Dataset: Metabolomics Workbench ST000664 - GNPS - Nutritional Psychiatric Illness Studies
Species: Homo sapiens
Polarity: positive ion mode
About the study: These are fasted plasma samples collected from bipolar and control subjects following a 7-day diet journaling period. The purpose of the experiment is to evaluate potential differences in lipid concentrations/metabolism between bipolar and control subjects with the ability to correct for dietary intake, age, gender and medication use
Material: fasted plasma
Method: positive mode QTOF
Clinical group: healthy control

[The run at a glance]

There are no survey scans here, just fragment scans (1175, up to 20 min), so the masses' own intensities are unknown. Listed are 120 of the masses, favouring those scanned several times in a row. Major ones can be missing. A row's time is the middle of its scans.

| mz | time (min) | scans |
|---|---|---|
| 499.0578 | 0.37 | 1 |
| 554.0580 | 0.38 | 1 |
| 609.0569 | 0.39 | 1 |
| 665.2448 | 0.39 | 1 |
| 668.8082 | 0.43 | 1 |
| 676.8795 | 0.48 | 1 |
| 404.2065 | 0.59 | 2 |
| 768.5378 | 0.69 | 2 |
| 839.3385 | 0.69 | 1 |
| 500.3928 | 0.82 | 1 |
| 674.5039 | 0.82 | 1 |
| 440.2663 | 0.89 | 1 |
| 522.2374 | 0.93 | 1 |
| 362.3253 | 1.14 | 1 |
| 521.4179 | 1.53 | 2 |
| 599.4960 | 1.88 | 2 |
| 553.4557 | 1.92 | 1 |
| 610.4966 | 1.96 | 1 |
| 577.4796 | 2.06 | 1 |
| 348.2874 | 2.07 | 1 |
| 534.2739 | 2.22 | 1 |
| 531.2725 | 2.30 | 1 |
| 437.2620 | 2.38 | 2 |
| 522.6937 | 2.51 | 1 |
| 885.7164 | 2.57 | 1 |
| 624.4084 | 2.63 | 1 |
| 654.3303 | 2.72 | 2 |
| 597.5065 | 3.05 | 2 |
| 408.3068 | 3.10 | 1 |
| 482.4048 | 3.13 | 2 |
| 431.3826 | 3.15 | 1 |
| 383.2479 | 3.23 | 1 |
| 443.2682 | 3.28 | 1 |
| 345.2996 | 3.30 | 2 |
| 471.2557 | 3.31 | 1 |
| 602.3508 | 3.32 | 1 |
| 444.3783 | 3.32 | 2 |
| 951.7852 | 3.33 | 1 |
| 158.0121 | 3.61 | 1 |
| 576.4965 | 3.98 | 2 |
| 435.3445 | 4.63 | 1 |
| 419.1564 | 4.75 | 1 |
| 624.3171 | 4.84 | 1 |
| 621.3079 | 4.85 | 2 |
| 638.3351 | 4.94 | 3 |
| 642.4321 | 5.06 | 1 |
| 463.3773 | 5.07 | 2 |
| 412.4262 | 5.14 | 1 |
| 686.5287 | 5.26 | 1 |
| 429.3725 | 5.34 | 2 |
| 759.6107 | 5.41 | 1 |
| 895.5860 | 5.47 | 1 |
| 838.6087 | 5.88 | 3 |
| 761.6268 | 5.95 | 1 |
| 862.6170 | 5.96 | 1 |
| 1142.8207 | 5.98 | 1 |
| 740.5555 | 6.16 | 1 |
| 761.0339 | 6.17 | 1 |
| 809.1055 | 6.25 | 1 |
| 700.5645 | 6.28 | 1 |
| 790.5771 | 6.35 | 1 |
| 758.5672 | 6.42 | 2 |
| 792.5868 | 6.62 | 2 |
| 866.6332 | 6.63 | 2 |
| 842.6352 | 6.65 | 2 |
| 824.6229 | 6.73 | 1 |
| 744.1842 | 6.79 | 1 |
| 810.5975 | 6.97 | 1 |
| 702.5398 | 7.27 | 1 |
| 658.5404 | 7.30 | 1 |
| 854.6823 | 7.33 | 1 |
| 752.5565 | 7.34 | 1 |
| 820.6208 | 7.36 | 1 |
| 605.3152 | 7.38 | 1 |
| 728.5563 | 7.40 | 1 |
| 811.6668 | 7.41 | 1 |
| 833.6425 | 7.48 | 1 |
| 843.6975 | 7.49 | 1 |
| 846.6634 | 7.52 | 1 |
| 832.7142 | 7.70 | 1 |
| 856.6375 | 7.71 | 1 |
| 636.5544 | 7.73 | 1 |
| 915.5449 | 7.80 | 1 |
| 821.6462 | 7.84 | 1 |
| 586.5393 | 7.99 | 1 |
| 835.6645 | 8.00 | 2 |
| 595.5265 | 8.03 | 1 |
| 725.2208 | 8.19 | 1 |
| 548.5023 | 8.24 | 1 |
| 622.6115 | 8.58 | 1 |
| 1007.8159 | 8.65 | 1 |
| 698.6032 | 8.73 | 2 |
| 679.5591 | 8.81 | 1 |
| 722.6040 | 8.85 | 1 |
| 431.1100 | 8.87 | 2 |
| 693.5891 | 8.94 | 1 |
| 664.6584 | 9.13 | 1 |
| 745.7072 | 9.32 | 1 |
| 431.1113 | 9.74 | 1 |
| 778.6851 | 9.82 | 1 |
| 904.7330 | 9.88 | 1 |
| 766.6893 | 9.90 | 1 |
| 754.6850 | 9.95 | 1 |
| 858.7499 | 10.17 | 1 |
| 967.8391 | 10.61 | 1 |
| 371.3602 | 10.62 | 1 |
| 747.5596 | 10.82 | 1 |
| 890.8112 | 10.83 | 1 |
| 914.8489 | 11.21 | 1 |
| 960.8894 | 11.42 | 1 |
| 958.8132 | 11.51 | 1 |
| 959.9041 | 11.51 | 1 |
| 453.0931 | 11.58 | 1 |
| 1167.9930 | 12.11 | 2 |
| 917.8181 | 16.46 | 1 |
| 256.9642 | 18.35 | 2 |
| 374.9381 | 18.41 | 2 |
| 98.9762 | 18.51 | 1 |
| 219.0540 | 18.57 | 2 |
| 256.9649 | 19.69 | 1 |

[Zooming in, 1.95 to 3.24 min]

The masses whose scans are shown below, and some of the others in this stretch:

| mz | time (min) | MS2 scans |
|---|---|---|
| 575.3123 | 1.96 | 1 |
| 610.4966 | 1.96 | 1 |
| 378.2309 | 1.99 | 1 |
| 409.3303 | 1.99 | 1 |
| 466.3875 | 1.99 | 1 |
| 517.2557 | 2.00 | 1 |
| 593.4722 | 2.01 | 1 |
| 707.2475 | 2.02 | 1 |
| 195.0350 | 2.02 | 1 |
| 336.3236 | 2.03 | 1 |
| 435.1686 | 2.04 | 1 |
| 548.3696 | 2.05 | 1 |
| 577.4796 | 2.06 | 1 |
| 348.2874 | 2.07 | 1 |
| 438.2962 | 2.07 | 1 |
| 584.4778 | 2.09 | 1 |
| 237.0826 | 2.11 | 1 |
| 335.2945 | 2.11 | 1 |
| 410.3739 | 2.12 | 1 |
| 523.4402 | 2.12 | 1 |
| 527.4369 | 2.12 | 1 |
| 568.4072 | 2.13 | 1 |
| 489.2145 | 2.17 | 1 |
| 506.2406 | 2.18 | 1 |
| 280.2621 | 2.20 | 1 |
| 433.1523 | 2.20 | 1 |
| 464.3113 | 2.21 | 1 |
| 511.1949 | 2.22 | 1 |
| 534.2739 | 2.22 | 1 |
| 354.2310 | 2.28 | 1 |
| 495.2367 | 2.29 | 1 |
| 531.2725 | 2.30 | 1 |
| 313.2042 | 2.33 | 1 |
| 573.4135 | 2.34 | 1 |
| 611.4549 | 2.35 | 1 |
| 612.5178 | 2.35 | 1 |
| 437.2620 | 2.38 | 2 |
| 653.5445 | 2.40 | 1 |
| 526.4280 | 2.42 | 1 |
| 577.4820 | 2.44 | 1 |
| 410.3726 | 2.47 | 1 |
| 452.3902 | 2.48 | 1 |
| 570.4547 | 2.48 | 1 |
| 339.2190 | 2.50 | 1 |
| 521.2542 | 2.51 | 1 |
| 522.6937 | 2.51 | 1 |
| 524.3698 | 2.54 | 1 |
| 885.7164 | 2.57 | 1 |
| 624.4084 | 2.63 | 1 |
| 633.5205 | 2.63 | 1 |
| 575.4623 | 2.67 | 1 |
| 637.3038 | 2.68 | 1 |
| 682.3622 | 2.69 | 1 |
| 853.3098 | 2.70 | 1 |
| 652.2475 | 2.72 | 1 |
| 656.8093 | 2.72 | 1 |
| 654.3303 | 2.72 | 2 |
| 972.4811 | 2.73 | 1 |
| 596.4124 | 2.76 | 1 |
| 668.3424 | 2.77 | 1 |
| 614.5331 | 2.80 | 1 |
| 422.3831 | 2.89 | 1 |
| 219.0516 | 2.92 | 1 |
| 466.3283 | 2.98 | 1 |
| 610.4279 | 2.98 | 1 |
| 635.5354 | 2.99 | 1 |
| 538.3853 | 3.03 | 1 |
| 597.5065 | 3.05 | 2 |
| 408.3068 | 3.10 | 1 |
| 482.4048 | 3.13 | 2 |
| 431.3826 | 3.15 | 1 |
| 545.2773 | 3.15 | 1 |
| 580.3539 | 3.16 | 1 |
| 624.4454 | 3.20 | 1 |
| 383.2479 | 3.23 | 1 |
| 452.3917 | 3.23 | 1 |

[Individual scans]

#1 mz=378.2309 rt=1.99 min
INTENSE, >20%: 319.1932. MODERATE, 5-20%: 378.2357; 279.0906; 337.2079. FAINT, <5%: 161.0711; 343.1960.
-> No annotation.

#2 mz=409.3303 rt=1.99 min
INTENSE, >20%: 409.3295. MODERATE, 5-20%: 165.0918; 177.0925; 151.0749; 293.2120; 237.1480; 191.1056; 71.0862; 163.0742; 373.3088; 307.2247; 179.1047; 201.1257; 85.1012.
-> Ion formula probably C25H45O4+. This scan alone may not settle the call. (p = 0.77).
Peak assignments: 71.0862 = C5H11+; 85.1012 = C6H13+; 151.0749 = C9H11O2+; 163.0742 = C10H11O2+; 165.0918 = C10H13O2+; 191.1056 = C12H15O2+; 237.1480 = C14H21O3+; 293.2120 = C18H29O3+; 307.2247 = C19H31O3+; 373.3088 = C25H41O2+ (loss of 2 H2O); 409.3295 = C25H45O4+ precursor

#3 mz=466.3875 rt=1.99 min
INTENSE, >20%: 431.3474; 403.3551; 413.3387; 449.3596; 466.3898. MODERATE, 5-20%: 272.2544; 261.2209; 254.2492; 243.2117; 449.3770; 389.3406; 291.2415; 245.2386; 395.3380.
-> Composition C28H52NO4+; not identified further. (p = 1.00).
Peak assignments: 243.2117 = C18H27+; 254.2492 = C16H32NO+; 261.2209 = C18H29O+; 389.3406 = C26H45O2+ (loss of C2H7NO2); 403.3551 = C27H47O2+ (loss of CH5NO2); 413.3387 = C28H45O2+ (loss of 2 H2O + NH3); 449.3596 = C28H49O4+ (loss of NH3); 466.3898 = C28H52NO4+ precursor

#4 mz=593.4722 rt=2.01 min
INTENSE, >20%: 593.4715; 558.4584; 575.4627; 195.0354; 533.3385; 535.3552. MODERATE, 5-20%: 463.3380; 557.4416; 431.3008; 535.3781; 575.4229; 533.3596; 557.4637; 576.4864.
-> Mass differences fit H2O to 575.4627.

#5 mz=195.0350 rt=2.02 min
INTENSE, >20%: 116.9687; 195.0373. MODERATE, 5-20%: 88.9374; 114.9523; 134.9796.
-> Reads as inorganic or metal-containing ion. (p = 0.80)

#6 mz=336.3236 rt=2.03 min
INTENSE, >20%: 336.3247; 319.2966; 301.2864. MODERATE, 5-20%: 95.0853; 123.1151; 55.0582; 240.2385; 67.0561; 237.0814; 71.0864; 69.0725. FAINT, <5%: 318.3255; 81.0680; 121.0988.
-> Ion formula probably C22H42NO+. This scan alone may not settle the call.

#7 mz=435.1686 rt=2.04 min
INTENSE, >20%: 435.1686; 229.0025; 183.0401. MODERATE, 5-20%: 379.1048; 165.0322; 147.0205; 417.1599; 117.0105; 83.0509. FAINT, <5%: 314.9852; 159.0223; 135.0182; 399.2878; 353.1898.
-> Ion C19H33O7P2+, likely [M+H]+ of C19H32O7P2; structure open. (p = 0.94). Class: Benzene and substituted derivatives.
Peak assignments: 147.0205 = C5H8O3P+; 229.0025 = C5H11O6P2+; 353.1898 = C19H30O4P+ (loss of H3O3P); 379.1048 = C15H25O7P2+ (loss of C4H8); 417.1599 = C19H31O6P2+ (loss of H2O); 435.1686 = C19H33O7P2+ precursor
Chance of each structure for C19H32O7P2 [M+H]+: CC(C)(C)c1ccc(OP2OCC(CO)(COP(O)O)CO2)c(C(C)(C)C)c1 (in silico), p=0.20; something else, p=0.80

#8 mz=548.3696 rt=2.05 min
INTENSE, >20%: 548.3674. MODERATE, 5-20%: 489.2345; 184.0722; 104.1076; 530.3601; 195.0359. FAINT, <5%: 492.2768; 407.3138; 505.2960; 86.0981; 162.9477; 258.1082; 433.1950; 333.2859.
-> lysophosphatidylcholine; LPC 20:2; C28H54NO7P; [M+H]+.
Peak assignments: 104.1076 = C5H14NO+; 184.0722 = C5H15NO4P+; 258.1082 = C8H21NO6P+; 407.3138 = C25H43O4+; 530.3601 = C28H53NO6P+ (loss of H2O); 548.3674 = C28H55NO7P+ precursor

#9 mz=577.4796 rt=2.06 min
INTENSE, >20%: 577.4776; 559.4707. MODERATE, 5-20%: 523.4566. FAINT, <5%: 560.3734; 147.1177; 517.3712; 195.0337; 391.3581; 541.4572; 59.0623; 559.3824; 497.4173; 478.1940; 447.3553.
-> Ion C36H65O5+, likely [M+H]+ of C36H64O5; structure open. (p = 0.71).
Peak assignments: 147.1177 = C11H15+; 391.3581 = C26H47O2+; 497.4173 = C30H57O5+ (loss of C6H8); 541.4572 = C36H61O3+ (loss of 2 H2O); 559.4707 = C36H63O4+ (loss of H2O); 577.4776 = C36H65O5+ precursor

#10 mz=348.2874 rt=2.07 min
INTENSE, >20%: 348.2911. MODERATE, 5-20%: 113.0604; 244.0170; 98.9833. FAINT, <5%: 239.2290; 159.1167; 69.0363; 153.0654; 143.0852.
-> Ion formula probably C22H38NO2+. This scan alone may not settle the call. (p = 0.83).
Peak assignments: 113.0604 = C6H9O2+; 143.0852 = C11H11+; 159.1167 = C12H15+; 348.2911 = C22H38NO2+ precursor

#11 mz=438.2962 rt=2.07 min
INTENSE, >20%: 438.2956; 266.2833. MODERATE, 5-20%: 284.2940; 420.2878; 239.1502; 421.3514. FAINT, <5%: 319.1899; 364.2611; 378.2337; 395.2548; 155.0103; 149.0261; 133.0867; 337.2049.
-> [M+H]+ of C21H44NO6P. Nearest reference: LPE O-16:1; the fit is partial. Belongs to ether lysophosphatidylethanolamine.
Peak assignments: 155.0103 = C3H8O5P+; 266.2833 = C18H36N+; 284.2940 = C18H38NO+; 364.2611 = C18H39NO4P+ (loss of C3H6O2); 420.2878 = C21H43NO5P+ (loss of H2O); 438.2956 = C21H45NO6P+ precursor

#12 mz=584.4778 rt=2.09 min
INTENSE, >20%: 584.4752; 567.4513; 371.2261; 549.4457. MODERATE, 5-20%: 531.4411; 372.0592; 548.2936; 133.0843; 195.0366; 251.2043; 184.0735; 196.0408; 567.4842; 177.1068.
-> Mass differences fit NH3 to 567.4513, H2O + NH3 to 549.4457.

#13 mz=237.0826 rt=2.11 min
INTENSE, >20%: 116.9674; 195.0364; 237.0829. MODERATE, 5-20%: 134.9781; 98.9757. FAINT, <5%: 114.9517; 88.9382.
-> Reads as inorganic or metal-containing ion. (p = 0.93)

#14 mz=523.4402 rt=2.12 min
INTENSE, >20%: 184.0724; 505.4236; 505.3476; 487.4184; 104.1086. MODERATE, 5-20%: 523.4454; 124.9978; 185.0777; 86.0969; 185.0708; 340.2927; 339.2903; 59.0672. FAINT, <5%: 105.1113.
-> Mass differences fit 2 H2O to 487.4184. By mass alone: 86.0969 C5H12N+.

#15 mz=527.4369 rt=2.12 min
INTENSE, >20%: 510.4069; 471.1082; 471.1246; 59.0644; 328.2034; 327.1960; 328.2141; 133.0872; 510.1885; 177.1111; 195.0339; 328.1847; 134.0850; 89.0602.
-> By mass alone: 89.0602 C4H9O2+.

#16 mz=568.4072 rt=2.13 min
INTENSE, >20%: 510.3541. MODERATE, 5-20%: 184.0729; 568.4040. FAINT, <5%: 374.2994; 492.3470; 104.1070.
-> Formula candidates: C34H54N3O4+, score 0.09.

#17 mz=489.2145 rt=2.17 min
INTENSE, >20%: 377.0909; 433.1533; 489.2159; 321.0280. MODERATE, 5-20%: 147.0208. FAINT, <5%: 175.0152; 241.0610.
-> Ion formula probably C23H39O7P2+. This ion alone may not settle the call. (p = 0.80).
Peak assignments: 147.0208 = C5H8O3P+; 321.0280 = C11H15O7P2+; 377.0909 = C15H23O7P2+; 433.1533 = C19H31O7P2+ (loss of C4H8); 489.2159 = C23H39O7P2+ precursor

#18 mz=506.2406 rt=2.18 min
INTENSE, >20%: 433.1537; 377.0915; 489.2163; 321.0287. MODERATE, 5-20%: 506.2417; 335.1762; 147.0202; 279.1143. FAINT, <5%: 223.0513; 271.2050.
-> Ion C23H42NO7P2+, likely [M+NH4]+ of C23H38O7P2; structure open. (p = 0.81).
Peak assignments: 147.0202 = C5H8O3P+; 223.0513 = C11H12O3P+; 279.1143 = C15H20O3P+; 321.0287 = C11H15O7P2+; 377.0915 = C15H23O7P2+; 433.1537 = C19H31O7P2+ (loss of C4H11N); 489.2163 = C23H39O7P2+ (loss of NH3); 506.2417 = C23H42NO7P2+ precursor
Chance of each structure for C23H38O7P2 [M+NH4]+: CC(C)(C)c1cc(C(C)(C)C)c(OP2OCC3(CO2)COP(=O)(O)OC3)c(C(C)(C)C)c1 (in silico), p=0.18; something else, p=0.82

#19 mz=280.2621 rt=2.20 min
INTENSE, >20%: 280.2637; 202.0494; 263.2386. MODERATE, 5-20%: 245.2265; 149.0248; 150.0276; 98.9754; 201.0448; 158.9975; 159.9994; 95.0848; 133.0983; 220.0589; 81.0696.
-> Ion formula probably C18H34NO+.

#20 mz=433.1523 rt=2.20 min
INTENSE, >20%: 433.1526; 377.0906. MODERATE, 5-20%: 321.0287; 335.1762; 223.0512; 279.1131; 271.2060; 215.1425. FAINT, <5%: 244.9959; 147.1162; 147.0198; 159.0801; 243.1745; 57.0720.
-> Mass differences fit C4H8 to 377.0906, H3PO4 to 335.1762.

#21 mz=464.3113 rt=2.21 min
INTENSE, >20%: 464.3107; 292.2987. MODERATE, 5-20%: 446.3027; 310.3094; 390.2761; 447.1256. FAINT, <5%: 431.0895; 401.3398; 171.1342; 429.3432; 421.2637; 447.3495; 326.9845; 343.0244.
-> Probably LPE O-18:2, C23H46NO6P, as [M+H]+. This scan alone may not settle the call. (p = 0.80).
Peak assignments: 292.2987 = C20H38N+; 310.3094 = C20H40NO+; 390.2761 = C20H41NO4P+ (loss of C3H6O2); 446.3027 = C23H45NO5P+ (loss of H2O); 464.3107 = C23H47NO6P+ precursor

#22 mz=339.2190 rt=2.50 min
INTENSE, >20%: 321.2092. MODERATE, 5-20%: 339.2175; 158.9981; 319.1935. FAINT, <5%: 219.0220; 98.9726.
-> Reads as metal adduct ion. (p = 0.65)

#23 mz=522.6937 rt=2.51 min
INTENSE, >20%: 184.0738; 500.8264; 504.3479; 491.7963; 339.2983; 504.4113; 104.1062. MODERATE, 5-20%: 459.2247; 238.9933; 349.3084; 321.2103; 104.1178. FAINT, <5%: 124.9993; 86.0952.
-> By mass alone: 104.1178 C4H14N3+, 104.1062 C5H14NO+.

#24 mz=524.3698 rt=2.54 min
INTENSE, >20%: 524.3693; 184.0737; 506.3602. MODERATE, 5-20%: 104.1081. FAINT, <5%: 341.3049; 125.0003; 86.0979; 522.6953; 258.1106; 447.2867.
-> lysophosphatidylcholine; LPC 18:0; C26H54NO7P; [M+H]+.
Peak assignments: 104.1081 = C5H14NO+; 125.0003 = C2H6O4P+; 184.0737 = C5H15NO4P+; 341.3049 = C21H41O3+; 506.3602 = C26H53NO6P+ (loss of H2O); 524.3693 = C26H55NO7P+ precursor

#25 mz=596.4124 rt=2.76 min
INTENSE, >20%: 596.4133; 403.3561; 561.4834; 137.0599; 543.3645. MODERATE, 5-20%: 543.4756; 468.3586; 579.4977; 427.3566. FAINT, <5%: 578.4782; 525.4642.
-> Ion C33H58NO8+, likely [M+NH4]+ of C33H54O8; structure open. (p = 0.98).
Peak assignments: 137.0599 = C8H9O2+; 403.3561 = C27H47O2+; 427.3566 = C29H47O2+; 543.3645 = C33H51O6+ (loss of 2 H2O + NH3); 596.4133 = C33H58NO8+ precursor

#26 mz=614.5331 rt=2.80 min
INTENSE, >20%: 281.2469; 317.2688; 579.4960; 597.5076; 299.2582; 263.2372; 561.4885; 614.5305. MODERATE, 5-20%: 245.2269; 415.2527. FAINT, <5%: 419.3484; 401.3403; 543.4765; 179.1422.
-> Ion C36H72NO6+, likely [M+NH4]+ of C36H68O6; structure open. (p = 0.91).
Peak assignments: 245.2269 = C18H29+; 263.2372 = C18H31O+; 281.2469 = C18H33O2+; 299.2582 = C18H35O3+; 317.2688 = C18H37O4+; 561.4885 = C36H65O4+ (loss of 2 H2O + NH3); 579.4960 = C36H67O5+ (loss of H2O + NH3); 597.5076 = C36H69O6+ (loss of NH3); 614.5305 = C36H72NO6+ precursor

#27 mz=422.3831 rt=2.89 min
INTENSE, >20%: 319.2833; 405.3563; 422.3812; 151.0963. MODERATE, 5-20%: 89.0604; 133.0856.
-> Ion C23H52NO5+, likely [M+NH4]+ of C23H48O5; structure open. (p = 0.97). Class: Organooxygen compounds.
Peak assignments: 151.0963 = C6H15O4+; 319.2833 = C18H39O4+; 405.3563 = C23H49O5+ (loss of NH3); 422.3812 = C23H52NO5+ precursor

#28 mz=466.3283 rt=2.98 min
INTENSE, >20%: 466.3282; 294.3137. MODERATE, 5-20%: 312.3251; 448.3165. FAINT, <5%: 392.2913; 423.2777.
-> Ion C23H49NO6P+, likely [M+H]+ of C23H48NO6P; structure open. (p = 0.98). Class: Glycerophospholipids.
Peak assignments: 294.3137 = C20H40N+; 312.3251 = C20H42NO+; 392.2913 = C20H43NO4P+ (loss of C3H6O2); 448.3165 = C23H47NO5P+ (loss of H2O); 466.3282 = C23H49NO6P+ precursor

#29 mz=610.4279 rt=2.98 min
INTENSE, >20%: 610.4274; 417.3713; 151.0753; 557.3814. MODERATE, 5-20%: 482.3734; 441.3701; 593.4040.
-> Ion C34H60NO8+, likely [M+NH4]+ of C34H56O8; structure open. (p = 1.00). Class: Prenol lipids.
Peak assignments: 151.0753 = C9H11O2+; 417.3713 = C28H49O2+; 441.3701 = C30H49O2+; 482.3734 = C32H50O3+•; 557.3814 = C34H53O6+ (loss of 2 H2O + NH3); 593.4040 = C34H57O8+ (loss of NH3); 610.4274 = C34H60NO8+ precursor
Chance of each structure for C34H56O8 [M+NH4]+: Cc1c(OC2OC(C(=O)O)C(O)C(O)C2O)cc2c(c1C)OC(C)(CCCC(C)CCCC(C)CCCC(C)C)CC2 (in silico), p=0.19; something else, p=0.81

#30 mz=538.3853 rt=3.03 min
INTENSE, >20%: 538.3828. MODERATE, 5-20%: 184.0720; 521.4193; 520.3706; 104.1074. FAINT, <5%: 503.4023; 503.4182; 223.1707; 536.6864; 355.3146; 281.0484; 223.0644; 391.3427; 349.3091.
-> lysophosphatidylcholine; LPC 19:0; C27H56NO7P; [M+H]+.
Peak assignments: 104.1074 = C5H14NO+; 184.0720 = C5H15NO4P+; 223.1707 = C14H23O2+; 538.3828 = C27H57NO7P+ precursor

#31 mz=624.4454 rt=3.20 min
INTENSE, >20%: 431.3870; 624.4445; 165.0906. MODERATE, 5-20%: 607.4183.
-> Ion C35H62NO8+, likely [M+NH4]+ of C35H58O8; structure open. (p = 1.00). Class: Prenol lipids.
Peak assignments: 165.0906 = C10H13O2+; 431.3870 = C29H51O2+; 607.4183 = C35H59O8+ (loss of NH3); 624.4445 = C35H62NO8+ precursor
Chance of each structure for C35H58O8 [M+NH4]+: Cc1c(C)c2c(c(C)c1OC1OC(C(=O)O)C(O)C(O)C1O)CCC(C)(CCCC(C)CCCC(C)CCCC(C)C)O2 (in silico), p=0.23; something else, p=0.77

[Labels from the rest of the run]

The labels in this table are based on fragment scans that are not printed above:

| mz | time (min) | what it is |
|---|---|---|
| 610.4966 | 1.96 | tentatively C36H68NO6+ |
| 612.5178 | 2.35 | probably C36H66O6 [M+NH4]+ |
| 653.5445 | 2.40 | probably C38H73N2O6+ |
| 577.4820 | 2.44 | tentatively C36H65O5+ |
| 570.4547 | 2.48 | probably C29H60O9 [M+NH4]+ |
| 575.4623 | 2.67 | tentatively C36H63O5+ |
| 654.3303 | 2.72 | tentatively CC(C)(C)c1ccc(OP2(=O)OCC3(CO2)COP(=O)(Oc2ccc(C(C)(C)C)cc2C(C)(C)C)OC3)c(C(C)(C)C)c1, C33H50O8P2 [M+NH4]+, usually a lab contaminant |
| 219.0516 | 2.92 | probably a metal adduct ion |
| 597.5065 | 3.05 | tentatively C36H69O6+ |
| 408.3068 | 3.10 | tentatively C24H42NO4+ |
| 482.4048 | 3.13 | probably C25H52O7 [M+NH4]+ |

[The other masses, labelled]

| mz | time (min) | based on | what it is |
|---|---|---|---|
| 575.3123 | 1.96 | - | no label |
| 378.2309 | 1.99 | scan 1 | no label |
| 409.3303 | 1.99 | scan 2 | tentatively C25H45O4+ |
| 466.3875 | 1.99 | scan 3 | C28H52NO4+ |
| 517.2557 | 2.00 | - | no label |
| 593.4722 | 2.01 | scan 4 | no label |
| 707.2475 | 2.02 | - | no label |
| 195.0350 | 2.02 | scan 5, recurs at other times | probably an inorganic or metal-containing ion (perhaps background, or a peak's tail) |
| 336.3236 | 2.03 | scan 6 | tentatively C22H42NO+ |
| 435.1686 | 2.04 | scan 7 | probably C19H32O7P2 [M+H]+ |
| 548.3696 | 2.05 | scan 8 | LPC 20:2, C28H54NO7P [M+H]+ |
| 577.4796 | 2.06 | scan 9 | probably C36H64O5 [M+H]+ |
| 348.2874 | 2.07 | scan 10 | tentatively C22H38NO2+ |
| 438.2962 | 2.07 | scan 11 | tentatively LPE O-16:1 or an isomer, C21H44NO6P [M+H]+ |
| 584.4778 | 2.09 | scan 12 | no label |
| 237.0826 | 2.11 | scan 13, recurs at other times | probably an inorganic or metal-containing ion (perhaps background, or a peak's tail) |
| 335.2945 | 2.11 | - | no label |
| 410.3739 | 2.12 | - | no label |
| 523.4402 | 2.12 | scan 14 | no label |
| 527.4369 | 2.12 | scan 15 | no label |
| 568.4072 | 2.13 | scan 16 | no label |
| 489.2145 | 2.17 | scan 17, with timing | probably [M+H]+ of the molecule that gives 506.2406 (C23H38O7P2) |
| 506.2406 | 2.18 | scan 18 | probably C23H38O7P2 [M+NH4]+ |
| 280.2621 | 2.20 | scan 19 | tentatively C18H34NO+ |
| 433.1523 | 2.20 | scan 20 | no label |
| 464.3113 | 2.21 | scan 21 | likely LPE O-18:2, C23H46NO6P [M+H]+ |
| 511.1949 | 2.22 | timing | probably [M+Na]+ of the molecule that gives 506.2406 (C23H38O7P2) |
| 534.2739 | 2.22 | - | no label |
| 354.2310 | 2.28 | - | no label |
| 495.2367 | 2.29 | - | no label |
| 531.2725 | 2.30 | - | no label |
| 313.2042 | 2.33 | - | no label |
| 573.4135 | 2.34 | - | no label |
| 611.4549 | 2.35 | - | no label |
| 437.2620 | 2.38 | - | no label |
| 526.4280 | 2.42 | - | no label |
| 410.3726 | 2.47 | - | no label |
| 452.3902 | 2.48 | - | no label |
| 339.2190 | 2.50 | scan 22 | probably a metal adduct ion |
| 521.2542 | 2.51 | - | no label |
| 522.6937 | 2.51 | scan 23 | no label |
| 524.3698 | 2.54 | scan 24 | LPC 18:0, C26H54NO7P [M+H]+ |
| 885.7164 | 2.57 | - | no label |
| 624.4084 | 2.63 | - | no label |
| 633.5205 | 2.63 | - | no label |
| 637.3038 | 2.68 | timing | probably [M+H]+ of the molecule that gives 654.3303 (C33H50O8P2), usually a lab contaminant |
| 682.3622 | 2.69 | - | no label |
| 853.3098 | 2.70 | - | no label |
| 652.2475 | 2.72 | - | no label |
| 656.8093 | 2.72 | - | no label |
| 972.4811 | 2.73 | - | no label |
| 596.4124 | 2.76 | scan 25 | probably C33H54O8 [M+NH4]+ |
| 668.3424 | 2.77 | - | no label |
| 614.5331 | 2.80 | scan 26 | probably C36H68O6 [M+NH4]+ |
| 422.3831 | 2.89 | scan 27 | probably C23H48O5 [M+NH4]+ |
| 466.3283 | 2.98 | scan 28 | probably C23H48NO6P [M+H]+ |
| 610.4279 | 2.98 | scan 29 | probably C34H56O8 [M+NH4]+ |
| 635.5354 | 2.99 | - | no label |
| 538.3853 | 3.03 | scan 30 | LPC 19:0, C27H56NO7P [M+H]+ |
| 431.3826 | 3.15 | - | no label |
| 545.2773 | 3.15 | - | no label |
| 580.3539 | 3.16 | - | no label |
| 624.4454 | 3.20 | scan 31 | probably C35H58O8 [M+NH4]+ |
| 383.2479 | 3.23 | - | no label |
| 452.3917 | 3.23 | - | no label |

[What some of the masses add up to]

- At 2.18 min, 3 masses probably come from one molecule, C23H38O7P2: 506.2406 [M+NH4]+, 489.2145 [M+H]+ and 511.1949 [M+Na]+.
- At 2.72 min, 2 masses probably come from one molecule, tentatively CC(C)(C)c1ccc(OP2(=O)OCC3(CO2)COP(=O)(Oc2ccc(C(C)(C)C)cc2C(C)(C)C)OC3)c(C(C)(C)C)c1 (C33H50O8P2), usually a lab contaminant: 654.3303 [M+NH4]+ and 637.3038 [M+H]+.